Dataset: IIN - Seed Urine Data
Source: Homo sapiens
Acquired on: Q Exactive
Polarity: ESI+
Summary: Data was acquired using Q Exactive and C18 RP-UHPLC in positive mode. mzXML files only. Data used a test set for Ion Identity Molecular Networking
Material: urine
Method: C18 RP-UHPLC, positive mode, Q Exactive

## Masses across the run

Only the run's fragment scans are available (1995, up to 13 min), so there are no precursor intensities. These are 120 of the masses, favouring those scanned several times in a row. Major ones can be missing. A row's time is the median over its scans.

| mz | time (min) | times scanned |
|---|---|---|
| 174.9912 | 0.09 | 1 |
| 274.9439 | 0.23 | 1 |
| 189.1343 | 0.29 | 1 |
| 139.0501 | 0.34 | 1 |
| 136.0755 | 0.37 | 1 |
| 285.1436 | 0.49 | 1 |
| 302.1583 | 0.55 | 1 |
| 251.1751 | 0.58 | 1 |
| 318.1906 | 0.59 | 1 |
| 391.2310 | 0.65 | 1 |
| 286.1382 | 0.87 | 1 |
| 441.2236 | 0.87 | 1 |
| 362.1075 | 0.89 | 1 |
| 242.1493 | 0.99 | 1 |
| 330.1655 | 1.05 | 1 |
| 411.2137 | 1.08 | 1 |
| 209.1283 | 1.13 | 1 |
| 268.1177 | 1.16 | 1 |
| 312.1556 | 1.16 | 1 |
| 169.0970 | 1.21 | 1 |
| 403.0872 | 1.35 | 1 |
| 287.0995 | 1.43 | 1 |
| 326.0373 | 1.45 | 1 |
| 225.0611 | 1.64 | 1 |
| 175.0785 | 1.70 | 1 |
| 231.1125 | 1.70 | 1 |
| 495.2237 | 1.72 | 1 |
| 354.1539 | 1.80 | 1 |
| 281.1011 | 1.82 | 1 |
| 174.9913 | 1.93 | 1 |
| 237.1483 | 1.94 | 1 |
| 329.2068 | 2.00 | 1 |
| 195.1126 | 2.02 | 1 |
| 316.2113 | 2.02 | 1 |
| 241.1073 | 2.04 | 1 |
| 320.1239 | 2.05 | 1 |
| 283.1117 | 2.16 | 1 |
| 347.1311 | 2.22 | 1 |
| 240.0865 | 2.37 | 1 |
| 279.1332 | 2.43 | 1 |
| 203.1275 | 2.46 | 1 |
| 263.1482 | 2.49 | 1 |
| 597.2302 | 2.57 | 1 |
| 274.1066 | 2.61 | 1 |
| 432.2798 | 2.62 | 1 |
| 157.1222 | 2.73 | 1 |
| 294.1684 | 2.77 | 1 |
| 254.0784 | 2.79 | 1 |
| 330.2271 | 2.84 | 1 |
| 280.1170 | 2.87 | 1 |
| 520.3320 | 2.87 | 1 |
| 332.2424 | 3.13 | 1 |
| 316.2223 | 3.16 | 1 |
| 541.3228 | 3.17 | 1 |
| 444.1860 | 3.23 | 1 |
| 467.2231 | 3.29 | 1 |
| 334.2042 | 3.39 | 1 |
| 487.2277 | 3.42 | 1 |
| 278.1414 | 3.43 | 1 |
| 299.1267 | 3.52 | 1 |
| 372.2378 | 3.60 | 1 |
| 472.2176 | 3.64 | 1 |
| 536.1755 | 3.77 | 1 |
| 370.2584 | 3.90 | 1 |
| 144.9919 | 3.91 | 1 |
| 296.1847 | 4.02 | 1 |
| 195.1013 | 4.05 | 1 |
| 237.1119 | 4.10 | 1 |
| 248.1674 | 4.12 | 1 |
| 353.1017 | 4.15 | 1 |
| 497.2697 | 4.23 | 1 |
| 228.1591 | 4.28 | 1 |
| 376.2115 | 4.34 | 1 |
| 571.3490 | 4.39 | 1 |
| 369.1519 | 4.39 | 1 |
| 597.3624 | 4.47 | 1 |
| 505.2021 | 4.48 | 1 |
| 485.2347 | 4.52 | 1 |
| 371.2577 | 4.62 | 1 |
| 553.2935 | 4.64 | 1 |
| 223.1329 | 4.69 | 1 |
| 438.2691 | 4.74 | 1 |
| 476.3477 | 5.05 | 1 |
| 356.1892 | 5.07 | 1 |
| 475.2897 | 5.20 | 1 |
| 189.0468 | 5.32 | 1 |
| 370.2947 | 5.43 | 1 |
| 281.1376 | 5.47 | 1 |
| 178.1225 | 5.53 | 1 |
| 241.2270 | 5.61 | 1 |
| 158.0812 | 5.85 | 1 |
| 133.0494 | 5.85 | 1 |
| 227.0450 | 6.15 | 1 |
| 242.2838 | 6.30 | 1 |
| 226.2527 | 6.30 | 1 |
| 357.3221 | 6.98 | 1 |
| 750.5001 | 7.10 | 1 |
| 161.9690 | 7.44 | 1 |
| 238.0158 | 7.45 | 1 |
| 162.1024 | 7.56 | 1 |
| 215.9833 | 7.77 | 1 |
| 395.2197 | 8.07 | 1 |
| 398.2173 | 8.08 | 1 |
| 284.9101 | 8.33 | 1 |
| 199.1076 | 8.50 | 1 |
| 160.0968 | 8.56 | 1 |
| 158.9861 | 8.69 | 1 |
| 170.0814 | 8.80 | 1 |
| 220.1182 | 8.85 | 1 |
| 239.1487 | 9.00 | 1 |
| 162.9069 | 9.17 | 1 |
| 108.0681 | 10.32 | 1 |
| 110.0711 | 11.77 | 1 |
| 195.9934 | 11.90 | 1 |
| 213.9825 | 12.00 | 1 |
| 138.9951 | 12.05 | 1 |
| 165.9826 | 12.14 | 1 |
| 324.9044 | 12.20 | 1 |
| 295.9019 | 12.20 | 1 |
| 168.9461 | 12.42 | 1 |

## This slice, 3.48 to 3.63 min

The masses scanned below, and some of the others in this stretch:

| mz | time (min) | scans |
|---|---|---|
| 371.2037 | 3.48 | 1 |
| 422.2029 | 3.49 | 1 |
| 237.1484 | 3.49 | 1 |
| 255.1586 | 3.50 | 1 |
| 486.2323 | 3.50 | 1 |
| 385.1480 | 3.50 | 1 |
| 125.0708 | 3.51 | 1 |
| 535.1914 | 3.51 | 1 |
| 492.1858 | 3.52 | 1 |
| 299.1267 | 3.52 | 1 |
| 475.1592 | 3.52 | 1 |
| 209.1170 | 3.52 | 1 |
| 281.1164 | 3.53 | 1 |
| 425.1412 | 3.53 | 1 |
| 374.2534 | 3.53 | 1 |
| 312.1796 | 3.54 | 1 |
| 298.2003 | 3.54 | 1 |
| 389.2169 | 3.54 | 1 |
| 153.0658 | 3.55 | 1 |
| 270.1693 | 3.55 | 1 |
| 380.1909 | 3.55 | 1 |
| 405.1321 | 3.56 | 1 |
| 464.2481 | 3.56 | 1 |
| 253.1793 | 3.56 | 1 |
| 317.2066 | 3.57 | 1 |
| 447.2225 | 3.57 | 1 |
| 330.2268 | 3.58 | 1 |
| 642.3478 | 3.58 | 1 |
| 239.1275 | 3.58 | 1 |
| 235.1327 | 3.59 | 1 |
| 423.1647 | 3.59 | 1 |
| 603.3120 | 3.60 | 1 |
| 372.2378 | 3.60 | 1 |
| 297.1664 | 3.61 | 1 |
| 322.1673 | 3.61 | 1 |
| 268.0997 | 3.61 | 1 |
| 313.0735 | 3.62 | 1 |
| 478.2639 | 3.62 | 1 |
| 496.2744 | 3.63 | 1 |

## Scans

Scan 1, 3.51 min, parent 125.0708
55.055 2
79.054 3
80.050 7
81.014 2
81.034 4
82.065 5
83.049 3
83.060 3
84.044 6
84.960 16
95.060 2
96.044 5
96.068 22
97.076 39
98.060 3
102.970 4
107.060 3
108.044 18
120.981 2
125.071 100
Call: Ion C6H9N2O+, likely [M+H]+ of C6H8N2O; structure open. Estimated probability 0.80.
Assigned peaks:
55.055 C4H7+ (loss of C2H2N2O)
80.050 C5H6N+ (loss of CH3NO)
81.034 C5H5O+ (loss of CH4N2)
82.065 C5H8N+ (loss of HNCO)
83.049 C5H7O+ (loss of CH2N2)
83.060 C4H7N2+ (loss of C2H2O)
84.044 C4H6NO+ (loss of C2H3N)
95.060 C5H7N2+ (loss of CH2O)
96.044 C5H6NO+ (loss of CH3N)
97.076 C5H9N2+ (loss of CO)
98.060 C5H8NO+ (loss of HCN)
107.060 C6H7N2+ (loss of H2O)
108.044 C6H6NO+ (loss of NH3)
125.071 precursor

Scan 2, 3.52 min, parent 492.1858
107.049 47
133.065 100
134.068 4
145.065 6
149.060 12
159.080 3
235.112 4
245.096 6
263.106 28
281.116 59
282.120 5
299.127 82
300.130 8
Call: Tentatively Enterolactone 3''-glucuronide, O=C1OCC(Cc2cccc(OC3OC(C(=O)O)C(O)C(O)C3O)c2)C1Cc1cccc(O)c1 or a related isomer (C24H26O10, [M+NH4]+). Estimated probability 0.52. Class: Lignan glycosides.
Ranked candidates for C24H26O10 [M+NH4]+:
Enterolactone 3''-glucuronide, O=C1OCC(Cc2cccc(OC3OC(C(=O)O)C(O)C(O)C3O)c2)C1Cc1cccc(O)c1 (0.26)
Enterolactone 3'-glucuronide, O=C1OCC(Cc2cccc(O)c2)C1Cc1cccc(OC2OC(C(=O)O)C(O)C(O)C2O)c1 (0.24)
other (0.50)
Assigned peaks:
107.049 C7H7O+
133.065 C9H9O+
145.065 C10H9O+
149.060 C9H9O2+
235.112 C17H15O+
245.096 C18H13O+
263.106 C18H15O2+
281.116 C18H17O3+
299.127 C18H19O4+ (loss of C6H11NO6)

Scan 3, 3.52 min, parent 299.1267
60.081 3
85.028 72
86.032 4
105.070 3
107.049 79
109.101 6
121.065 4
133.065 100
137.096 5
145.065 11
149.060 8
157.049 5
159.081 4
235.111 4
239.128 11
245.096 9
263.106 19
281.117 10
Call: C18H18O4, [M+H]+: Enterolactone or an isomer (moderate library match). c1ccc(CC2COC(=O)C2Cc2cccc(O)c2)cc1O.
Assigned peaks:
105.070 C8H9+ (loss of C10H10O4)
107.049 C7H7O+ (loss of C11H12O3)
121.065 C8H9O+ (loss of C10H10O3)
133.065 C9H9O+ (loss of C9H10O3)
145.065 C10H9O+ (loss of C8H10O3)
149.060 C9H9O2+ (loss of C9H10O2)
159.081 C11H11O+ (loss of C7H8O3)
235.111 C17H15O+ (loss of CH2O2 + H2O)
245.096 C18H13O+ (loss of 3 H2O)
263.106 C18H15O2+ (loss of 2 H2O)
281.117 C18H17O3+ (loss of H2O)

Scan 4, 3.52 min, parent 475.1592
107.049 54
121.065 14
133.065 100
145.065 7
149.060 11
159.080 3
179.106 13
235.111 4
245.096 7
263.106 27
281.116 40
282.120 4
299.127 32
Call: Appears at about the same time as scan 2, and together they fit one molecule, C24H26O10, as [M+NH4]+ there and [M+H]+ here. That would make the ion C24H27O10+.
Ranked candidates for C24H26O10 [M+H]+:
Enterolactone 3''-glucuronide, O=C1OCC(Cc2cccc(OC3OC(C(=O)O)C(O)C(O)C3O)c2)C1Cc1cccc(O)c1 (0.36)
Enterolactone 3'-glucuronide, O=C1OCC(Cc2cccc(O)c2)C1Cc1cccc(OC2OC(C(=O)O)C(O)C(O)C2O)c1 (0.32)
other (0.32)
Assigned peaks:
107.049 C7H7O+
121.065 C8H9O+
133.065 C9H9O+
145.065 C10H9O+
149.060 C9H9O2+
179.106 C11H15O2+
245.096 C18H13O+
263.106 C18H15O2+
281.116 C18H17O3+ (loss of C6H10O7)
299.127 C18H19O4+ (loss of C6H8O6)

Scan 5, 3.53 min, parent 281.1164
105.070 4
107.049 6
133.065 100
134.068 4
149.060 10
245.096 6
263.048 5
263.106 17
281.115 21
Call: Elutes with scan 3, and the two masses fit one molecule, C18H18O4, as [M+H]+ there and [M+H-H2O]+ here. So this ion is probably C18H17O3+.
Assigned peaks:
105.070 C8H9+ (loss of C10H8O3)
107.049 C7H7O+ (loss of C11H10O2)
133.065 C9H9O+ (loss of C9H8O2)
149.060 C9H9O2+ (loss of C9H8O)
245.096 C18H13O+ (loss of 2 H2O)
263.106 C18H15O2+ (loss of H2O)
281.115 precursor

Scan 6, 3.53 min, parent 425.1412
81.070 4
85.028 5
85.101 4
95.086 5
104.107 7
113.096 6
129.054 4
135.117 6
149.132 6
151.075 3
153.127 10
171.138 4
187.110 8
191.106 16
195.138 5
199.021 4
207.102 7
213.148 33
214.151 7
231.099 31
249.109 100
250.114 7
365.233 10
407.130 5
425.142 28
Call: Ion C18H26NaO10+, likely [M+Na]+ of C18H26O10; structure open. Estimated probability 0.97.
Assigned peaks:
85.028 C4H5O2+
85.101 C6H13+
95.086 C7H11+
113.096 C7H13O+
135.117 C10H15+
149.132 C11H17+
153.127 C10H17O+
187.110 C11H16NaO+
191.106 C12H15O2+
195.138 C12H19O2+
199.021 C6H8NaO6+
207.102 C12H15O3+
213.148 C12H21O3+
231.099 C12H16NaO3+ (loss of C6H10O7)
249.109 C12H18NaO4+ (loss of C6H8O6)
407.130 C18H24NaO9+ (loss of H2O)
425.142 precursor

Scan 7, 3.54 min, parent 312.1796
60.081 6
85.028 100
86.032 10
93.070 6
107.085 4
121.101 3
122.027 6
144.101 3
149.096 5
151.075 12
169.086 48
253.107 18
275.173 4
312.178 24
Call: Ion formula probably C16H26NO5+. Estimated probability 0.51.
Assigned peaks:
60.081 C3H10N+
85.028 C4H5O2+
93.070 C7H9+
149.096 C10H13O+ (loss of C6H13NO4)
151.075 C9H11O2+ (loss of C7H15NO3)
169.086 C9H13O3+ (loss of C7H13NO2)
253.107 C13H17O5+ (loss of C3H9N)
312.178 precursor

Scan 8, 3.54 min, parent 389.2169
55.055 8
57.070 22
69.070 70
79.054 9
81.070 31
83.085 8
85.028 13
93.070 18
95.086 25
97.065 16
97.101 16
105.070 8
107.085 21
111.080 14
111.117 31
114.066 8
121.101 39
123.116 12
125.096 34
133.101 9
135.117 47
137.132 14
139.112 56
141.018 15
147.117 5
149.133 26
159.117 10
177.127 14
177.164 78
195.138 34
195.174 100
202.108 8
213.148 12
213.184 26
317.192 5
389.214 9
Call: Ion C19H33O8+, likely [M+H]+ of C19H32O8; structure open. Estimated probability 0.76.
Assigned peaks:
55.055 C4H7+
57.070 C4H9+
69.070 C5H9+
79.054 C6H7+
81.070 C6H9+
83.085 C6H11+
85.028 C4H5O2+
93.070 C7H9+
95.086 C7H11+
97.065 C6H9O+
97.101 C7H13+
105.070 C8H9+
107.085 C8H11+
111.080 C7H11O+
111.117 C8H15+
121.101 C9H13+
123.116 C9H15+
125.096 C8H13O+
133.101 C10H13+
135.117 C10H15+
137.132 C10H17+
139.112 C9H15O+
141.018 C6H5O4+
147.117 C11H15+
149.133 C11H17+
159.117 C12H15+
177.127 C12H17O+
177.164 C13H21+
195.138 C12H19O2+ (loss of C7H14O6)
195.174 C13H23O+ (loss of C6H10O7)
213.148 C12H21O3+ (loss of C7H12O5)
213.184 C13H25O2+ (loss of C6H8O6)
389.214 precursor

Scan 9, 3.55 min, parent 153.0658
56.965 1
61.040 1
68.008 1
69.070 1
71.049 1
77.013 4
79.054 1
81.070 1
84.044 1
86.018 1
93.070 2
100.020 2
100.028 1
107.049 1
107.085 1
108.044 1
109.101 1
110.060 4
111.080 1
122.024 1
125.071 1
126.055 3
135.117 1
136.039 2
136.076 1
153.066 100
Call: [M+H]+ of C7H8N2O2, probably N1-Methyl-2-pyridone-5-carboxamide, Cn1cc(C(N)=O)ccc1=O. Estimated probability 0.83.
Ranked candidates for C7H8N2O2 [M+H]+:
N1-Methyl-2-pyridone-5-carboxamide, Cn1cc(C(N)=O)ccc1=O (0.83)
other (0.17)
Assigned peaks:
69.070 C5H9+ (loss of C2N2O2)
71.049 C4H7O+ (loss of C3H2N2O)
77.013 C4HN2+ (loss of C3H8O2)
79.054 C6H7+ (loss of CH2N2O2)
81.070 C6H9+ (loss of CN2O2)
84.044 C4H6NO+ (loss of C3H3NO)
108.044 C6H6NO+ (loss of CH3NO)
110.060 C6H8NO+ (loss of HNCO)
122.024 C6H4NO2+ (loss of CH5N)
125.071 C6H9N2O+ (loss of CO)
126.055 C6H8NO2+ (loss of HCN)
136.039 C7H6NO2+ (loss of NH3)
153.066 precursor

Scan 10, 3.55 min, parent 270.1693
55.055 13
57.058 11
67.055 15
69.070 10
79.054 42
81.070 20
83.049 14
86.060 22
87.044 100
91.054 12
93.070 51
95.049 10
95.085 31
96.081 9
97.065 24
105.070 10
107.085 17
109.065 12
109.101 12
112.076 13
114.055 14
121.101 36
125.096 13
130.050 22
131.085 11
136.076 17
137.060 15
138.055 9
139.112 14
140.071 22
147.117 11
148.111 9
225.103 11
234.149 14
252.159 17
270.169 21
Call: Ion C14H24NO4+, likely [M+H]+ of C14H23NO4; structure open. Estimated probability 0.76.
Assigned peaks:
55.055 C4H7+
67.055 C5H7+
69.070 C5H9+
79.054 C6H7+ (loss of C8H17NO4)
81.070 C6H9+ (loss of C8H15NO4)
83.049 C5H7O+ (loss of C9H17NO3)
86.060 C4H8NO+ (loss of C10H16O3)
87.044 C4H7O2+ (loss of C10H17NO2)
91.054 C7H7+ (loss of C7H17NO4)
93.070 C7H9+ (loss of C7H15NO4)
95.049 C6H7O+ (loss of C8H17NO3)
95.085 C7H11+ (loss of C7H13NO4)
96.081 C6H10N+ (loss of C8H14O4)
97.065 C6H9O+ (loss of C8H15NO3)
105.070 C8H9+ (loss of C6H15NO4)
107.085 C8H11+ (loss of C6H13NO4)
109.065 C7H9O+ (loss of C7H15NO3)
109.101 C8H13+ (loss of C6H11NO4)
112.076 C6H10NO+ (loss of C8H14O3)
114.055 C5H8NO2+ (loss of C9H16O2)
121.101 C9H13+ (loss of C5H11NO4)
125.096 C8H13O+ (loss of C6H11NO3)
130.050 C5H8NO3+ (loss of C9H16O)
131.085 C10H11+
136.076 C8H10NO+ (loss of C6H14O3)
137.060 C8H9O2+ (loss of C6H15NO2)
138.055 C7H8NO2+ (loss of C7H16O2)
139.112 C9H15O+ (loss of C5H9NO3)
140.071 C7H10NO2+ (loss of C7H14O2)
147.117 C11H15+ (loss of C3H9NO4)
148.111 C10H14N+ (loss of C4H10O4)
234.149 C14H20NO2+ (loss of 2 H2O)
252.159 C14H22NO3+ (loss of H2O)
270.169 precursor

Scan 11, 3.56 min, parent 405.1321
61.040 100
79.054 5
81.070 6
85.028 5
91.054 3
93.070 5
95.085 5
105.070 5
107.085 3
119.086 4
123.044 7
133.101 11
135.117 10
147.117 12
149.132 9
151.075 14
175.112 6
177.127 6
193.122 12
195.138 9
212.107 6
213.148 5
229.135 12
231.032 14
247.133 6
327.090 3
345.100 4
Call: Small ions: 149.132 C11H17+, 147.117 C11H15+, 135.117 C10H15+, 133.101 C10H13+, 123.044 C7H7O2+, 105.070 C8H9+, 81.070 C6H9+, 79.054 C6H7+. Formula candidates: C16H25N2O8S+, score 0.20. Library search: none.

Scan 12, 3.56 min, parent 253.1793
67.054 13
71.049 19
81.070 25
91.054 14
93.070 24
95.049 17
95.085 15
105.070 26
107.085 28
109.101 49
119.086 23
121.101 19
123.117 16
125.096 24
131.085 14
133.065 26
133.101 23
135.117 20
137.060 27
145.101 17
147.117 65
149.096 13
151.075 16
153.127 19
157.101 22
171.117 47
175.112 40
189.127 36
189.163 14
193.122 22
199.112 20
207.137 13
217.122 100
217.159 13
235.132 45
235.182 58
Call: Ion C15H25O3+, likely [M+H]+ of C15H24O3; structure open. Estimated probability 0.81.
Assigned peaks:
67.054 C5H7+ (loss of C10H18O3)
71.049 C4H7O+ (loss of C11H18O2)
81.070 C6H9+ (loss of C9H16O3)
91.054 C7H7+ (loss of C8H18O3)
93.070 C7H9+ (loss of C8H16O3)
95.049 C6H7O+ (loss of C9H18O2)
95.085 C7H11+ (loss of C8H14O3)
105.070 C8H9+ (loss of C7H16O3)
107.085 C8H11+ (loss of C7H14O3)
109.101 C8H13+ (loss of C7H12O3)
119.086 C9H11+ (loss of C6H14O3)
121.101 C9H13+ (loss of C6H12O3)
123.117 C9H15+ (loss of C6H10O3)
125.096 C8H13O+ (loss of C7H12O2)
131.085 C10H11+
133.065 C9H9O+
133.101 C10H13+ (loss of C5H12O3)
135.117 C10H15+ (loss of C5H10O3)
137.060 C8H9O2+ (loss of C7H16O)
147.117 C11H15+ (loss of C4H10O3)
149.096 C10H13O+ (loss of C5H12O2)
151.075 C9H11O2+ (loss of C6H14O)
153.127 C10H17O+ (loss of C5H8O2)
157.101 C12H13+
171.117 C13H15+
175.112 C12H15O+
189.127 C13H17O+
189.163 C14H21+ (loss of CH2O2 + H2O)
193.122 C12H17O2+ (loss of C3H8O)
217.159 C15H21O+ (loss of 2 H2O)

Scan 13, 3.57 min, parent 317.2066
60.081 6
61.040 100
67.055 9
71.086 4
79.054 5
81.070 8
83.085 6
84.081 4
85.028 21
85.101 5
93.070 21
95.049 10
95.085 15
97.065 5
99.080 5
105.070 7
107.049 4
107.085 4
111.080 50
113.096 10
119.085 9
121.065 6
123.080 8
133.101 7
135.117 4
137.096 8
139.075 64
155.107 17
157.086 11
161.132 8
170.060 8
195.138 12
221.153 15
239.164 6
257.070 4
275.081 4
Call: Formula candidates: C15H29N2O5+, score 0.70. If right, neutral C15H28N2O5, [M+H]+. If C15H29N2O5+: assigned product ions: 239.164 C14H23O3+, 221.153 C14H21O2+, 195.138 C12H19O2+, 170.060 C11H8NO+, 161.132 C12H17+, 157.086 C8H13O3+, 155.107 C9H15O2+, 139.075 C8H11O2+, 137.096 C9H13O+, 135.117 C10H15+, 133.101 C10H13+, 123.080 C8H11O+, 121.065 C8H9O+, 119.085 C9H11+, 113.096 C7H13O+, 111.080 C7H11O+, 105.070 C8H9+, 99.080 C6H11O+, 97.065 C6H9O+, 95.085 C7H11+, 95.049 C6H7O+, 93.070 C7H9+, 85.101 C6H13+, 85.028 C4H5O2+, 83.085 C6H11+, 81.070 C6H9+, 79.054 C6H7+, 67.055 C5H7+, 60.081 C3H10N+. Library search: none.

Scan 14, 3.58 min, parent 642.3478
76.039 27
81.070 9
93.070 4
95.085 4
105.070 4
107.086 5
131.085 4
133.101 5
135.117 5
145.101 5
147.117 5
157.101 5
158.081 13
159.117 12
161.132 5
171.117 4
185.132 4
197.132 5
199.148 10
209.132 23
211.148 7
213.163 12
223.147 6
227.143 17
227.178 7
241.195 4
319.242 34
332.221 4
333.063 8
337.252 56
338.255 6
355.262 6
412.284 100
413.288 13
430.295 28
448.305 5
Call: Tentatively CC(CCC(=O)NCC(=O)O)C1CCC2C3C(O)CC4CC(OC5OC(C(=O)O)C(O)C(O)C5O)CCC4(C)C3CC(O)C12C or a related isomer (C32H51NO12, [M+H]+). Estimated probability 0.52.
Ranked candidates for C32H51NO12 [M+H]+:
CC(CCC(=O)NCC(=O)O)C1CCC2C3C(O)CC4CC(OC5OC(C(=O)O)C(O)C(O)C5O)CCC4(C)C3CC(O)C12C (0.19)
CC(CCC(=O)NCC(=O)O)C1CCC2C3CCC4CC(OC5OC(C(=O)O)C(O)C(O)C5O)CC(O)C4(C)C3CC(O)C12C (0.04)
CC(CCC(=O)NCC(=O)O)C1CCC2C3C(O)CC4CC(O)CCC4(C)C3CC(OC3OC(C(=O)O)C(O)C(O)C3O)C12C (in silico) (0.03)
other (0.74)
Assigned peaks:
76.039 C2H6NO2+
81.070 C6H9+
95.085 C7H11+
107.086 C8H11+
133.101 C10H13+
135.117 C10H15+
145.101 C11H13+
147.117 C11H15+
157.101 C12H13+
158.081 C7H12NO3+
159.117 C12H15+
161.132 C12H17+
197.132 C15H17+
199.148 C15H19+
209.132 C16H17+
211.148 C16H19+
213.163 C16H21+
227.143 C16H19O+
227.178 C17H23+
319.242 C24H31+
337.252 C24H33O+
355.262 C24H35O2+
412.284 C26H38NO3+
430.295 C26H40NO4+
448.305 C26H42NO5+ (loss of C6H10O7)

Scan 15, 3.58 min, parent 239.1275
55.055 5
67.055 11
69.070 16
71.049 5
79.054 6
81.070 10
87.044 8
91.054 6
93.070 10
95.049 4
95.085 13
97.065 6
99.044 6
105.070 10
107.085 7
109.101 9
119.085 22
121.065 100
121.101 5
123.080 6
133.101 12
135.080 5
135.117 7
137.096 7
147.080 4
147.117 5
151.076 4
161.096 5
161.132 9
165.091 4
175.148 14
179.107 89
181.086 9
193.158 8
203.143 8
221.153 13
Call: Ion C13H19O4+, likely [M+H]+ of C13H18O4; structure open. Estimated probability 0.79.
Assigned peaks:
55.055 C4H7+ (loss of C9H12O4)
67.055 C5H7+ (loss of C8H12O4)
69.070 C5H9+ (loss of C8H10O4)
71.049 C4H7O+ (loss of C9H12O3)
79.054 C6H7+ (loss of C7H12O4)
81.070 C6H9+ (loss of C7H10O4)
87.044 C4H7O2+ (loss of C9H12O2)
91.054 C7H7+ (loss of C6H12O4)
93.070 C7H9+ (loss of C6H10O4)
95.049 C6H7O+ (loss of C7H12O3)
95.085 C7H11+ (loss of C6H8O4)
97.065 C6H9O+ (loss of C7H10O3)
99.044 C5H7O2+ (loss of C8H12O2)
105.070 C8H9+ (loss of C5H10O4)
107.085 C8H11+ (loss of C5H8O4)
109.101 C8H13+ (loss of C5H6O4)
119.085 C9H11+ (loss of C4H8O4)
121.065 C8H9O+ (loss of C5H10O3)
121.101 C9H13+ (loss of C4H6O4)
123.080 C8H11O+ (loss of C5H8O3)
133.101 C10H13+ (loss of C3H6O4)
135.080 C9H11O+ (loss of C4H8O3)
135.117 C10H15+ (loss of C3H4O4)
137.096 C9H13O+ (loss of C4H6O3)
147.117 C11H15+ (loss of C2H4O4)
151.076 C9H11O2+ (loss of C4H8O2)
161.096 C11H13O+ (loss of C2H6O3)
161.132 C12H17+ (loss of CH2O4)
165.091 C10H13O2+ (loss of C3H6O2)
179.107 C11H15O2+ (loss of C2H4O2)
181.086 C10H13O3+ (loss of C3H6O)

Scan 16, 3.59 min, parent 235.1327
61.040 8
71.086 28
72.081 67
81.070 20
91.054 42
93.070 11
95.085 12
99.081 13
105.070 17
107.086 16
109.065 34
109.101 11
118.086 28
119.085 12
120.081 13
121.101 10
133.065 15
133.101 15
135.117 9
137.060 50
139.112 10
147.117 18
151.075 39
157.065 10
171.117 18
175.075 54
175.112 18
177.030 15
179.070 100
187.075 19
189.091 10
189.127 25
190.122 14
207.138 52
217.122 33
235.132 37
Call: Precursor loses H2O to 217.122, CO to 207.138, CH2O2 to 189.127, C4H8 to 179.070. Small ions: 171.117 C13H15+, 147.117 C11H15+, 139.112 C9H15O+, 135.117 C10H15+, 133.101 C10H13+, 121.101 C9H13+, 119.085 C9H11+, 109.101 C8H13+, 109.065 C7H9O+, 107.086 C8H11+, 105.070 C8H9+, 99.081 C6H11O+, 95.085 C7H11+, 93.070 C7H9+, 91.054 C7H7+, 81.070 C6H9+, 72.081 C4H10N+, 71.086 C5H11+. Formula: undetermined. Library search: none.

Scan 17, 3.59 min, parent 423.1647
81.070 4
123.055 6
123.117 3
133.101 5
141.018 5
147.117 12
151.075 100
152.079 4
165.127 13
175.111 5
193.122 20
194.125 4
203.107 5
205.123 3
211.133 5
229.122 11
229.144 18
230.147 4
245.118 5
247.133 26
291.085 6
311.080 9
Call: The ion is C21H27O9+. Estimated probability 0.98.
Assigned peaks:
133.101 C10H13+
141.018 C6H5O4+
147.117 C11H15+
151.075 C9H11O2+
165.127 C11H17O+
175.111 C12H15O+
193.122 C12H17O2+
203.107 C13H15O2+
211.133 C12H19O3+
229.122 C15H17O2+ (loss of C6H10O7)
229.144 C12H21O4+ (loss of C9H6O5)
245.118 C15H17O3+ (loss of C6H10O6)
247.133 C15H19O3+ (loss of C6H8O6)
291.085 C15H15O6+ (loss of C6H12O3)

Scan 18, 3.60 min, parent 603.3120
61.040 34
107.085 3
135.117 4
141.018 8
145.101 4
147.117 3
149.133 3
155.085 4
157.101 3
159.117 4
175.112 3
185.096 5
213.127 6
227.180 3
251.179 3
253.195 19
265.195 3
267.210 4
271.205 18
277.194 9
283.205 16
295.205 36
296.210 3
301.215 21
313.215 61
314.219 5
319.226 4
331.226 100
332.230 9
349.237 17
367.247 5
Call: Formula candidates: C28H47N2O12+, score 0.38. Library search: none.

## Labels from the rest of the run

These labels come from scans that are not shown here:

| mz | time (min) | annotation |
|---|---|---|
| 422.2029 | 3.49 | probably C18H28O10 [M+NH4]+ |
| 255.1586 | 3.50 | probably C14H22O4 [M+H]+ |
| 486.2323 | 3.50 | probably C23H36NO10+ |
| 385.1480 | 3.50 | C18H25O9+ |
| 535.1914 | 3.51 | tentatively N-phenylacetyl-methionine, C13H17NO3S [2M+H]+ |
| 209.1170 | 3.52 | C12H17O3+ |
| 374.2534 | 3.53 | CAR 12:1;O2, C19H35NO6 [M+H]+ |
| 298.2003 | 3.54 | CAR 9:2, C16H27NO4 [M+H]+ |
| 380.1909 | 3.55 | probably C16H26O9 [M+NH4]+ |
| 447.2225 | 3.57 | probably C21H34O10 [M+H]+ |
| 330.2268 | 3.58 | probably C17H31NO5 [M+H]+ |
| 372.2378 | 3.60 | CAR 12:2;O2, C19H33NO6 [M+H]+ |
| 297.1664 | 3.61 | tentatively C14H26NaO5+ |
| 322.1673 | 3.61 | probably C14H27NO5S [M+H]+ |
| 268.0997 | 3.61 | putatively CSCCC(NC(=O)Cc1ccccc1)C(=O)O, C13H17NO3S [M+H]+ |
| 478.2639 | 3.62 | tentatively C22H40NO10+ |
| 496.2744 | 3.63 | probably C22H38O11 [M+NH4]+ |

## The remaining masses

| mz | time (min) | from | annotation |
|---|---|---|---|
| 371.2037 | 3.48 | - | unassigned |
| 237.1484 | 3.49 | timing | probably [M+H-H2O]+ of the molecule that gives 255.1586 (C14H22O4) |
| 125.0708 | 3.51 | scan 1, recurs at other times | probably C6H8N2O [M+H]+ (perhaps background, or a peak's tail) |
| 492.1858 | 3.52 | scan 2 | tentatively Enterolactone 3''-glucuronide or an isomer, C24H26O10 [M+NH4]+ |
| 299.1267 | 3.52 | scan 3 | tentatively Enterolactone or an isomer, C18H18O4 [M+H]+ |
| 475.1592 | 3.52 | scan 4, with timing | probably [M+H]+ of the molecule that gives 492.1858 (tentatively Enterolactone 3''-glucuronide or an isomer) |
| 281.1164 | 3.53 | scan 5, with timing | probably [M+H-H2O]+ of the molecule that gives 299.1267 (tentatively Enterolactone or an isomer) |
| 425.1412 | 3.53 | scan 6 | probably C18H26O10 [M+Na]+ |
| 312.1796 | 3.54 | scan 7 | tentatively C16H26NO5+ |
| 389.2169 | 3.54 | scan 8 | probably C19H32O8 [M+H]+ |
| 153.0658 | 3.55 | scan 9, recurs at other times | likely N1-Methyl-2-pyridone-5-carboxamide, C7H8N2O2 [M+H]+ (perhaps background, or a peak's tail) |
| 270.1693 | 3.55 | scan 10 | probably C14H23NO4 [M+H]+ |
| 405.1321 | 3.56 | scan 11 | unassigned |
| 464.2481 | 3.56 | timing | probably [M+NH4]+ of the molecule that gives 447.2225 (C21H34O10) |
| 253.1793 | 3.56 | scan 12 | probably C15H24O3 [M+H]+ |
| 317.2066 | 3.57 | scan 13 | unassigned |
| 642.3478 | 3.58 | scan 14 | tentatively CC(CCC(=O)NCC(=O)O)C1CCC2C3C(O)CC4CC(OC5OC(C(=O)O)C(O)C(O)C5O)CCC4(C)C3CC(O)C12C or an isomer, C32H51NO12 [M+H]+ |
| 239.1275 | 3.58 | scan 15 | probably C13H18O4 [M+H]+ |
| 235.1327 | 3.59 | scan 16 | unassigned |
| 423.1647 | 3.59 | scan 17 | C21H27O9+ |
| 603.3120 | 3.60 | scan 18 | unassigned |
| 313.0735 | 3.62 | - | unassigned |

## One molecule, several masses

- At 3.50 min, 2 masses probably come from one molecule, C14H22O4: 255.1586 [M+H]+ and 237.1484 [M+H-H2O]+.
- At 3.52 min, 2 masses probably come from one molecule, tentatively Enterolactone 3''-glucuronide or an isomer (C24H26O10): 492.1858 [M+NH4]+ and 475.1592 [M+H]+.
- At 3.52 min, 2 masses probably come from one molecule, tentatively Enterolactone or an isomer (C18H18O4): 299.1267 [M+H]+ and 281.1164 [M+H-H2O]+.
- At 3.57 min, 2 masses probably come from one molecule, C21H34O10: 447.2225 [M+H]+ and 464.2481 [M+NH4]+.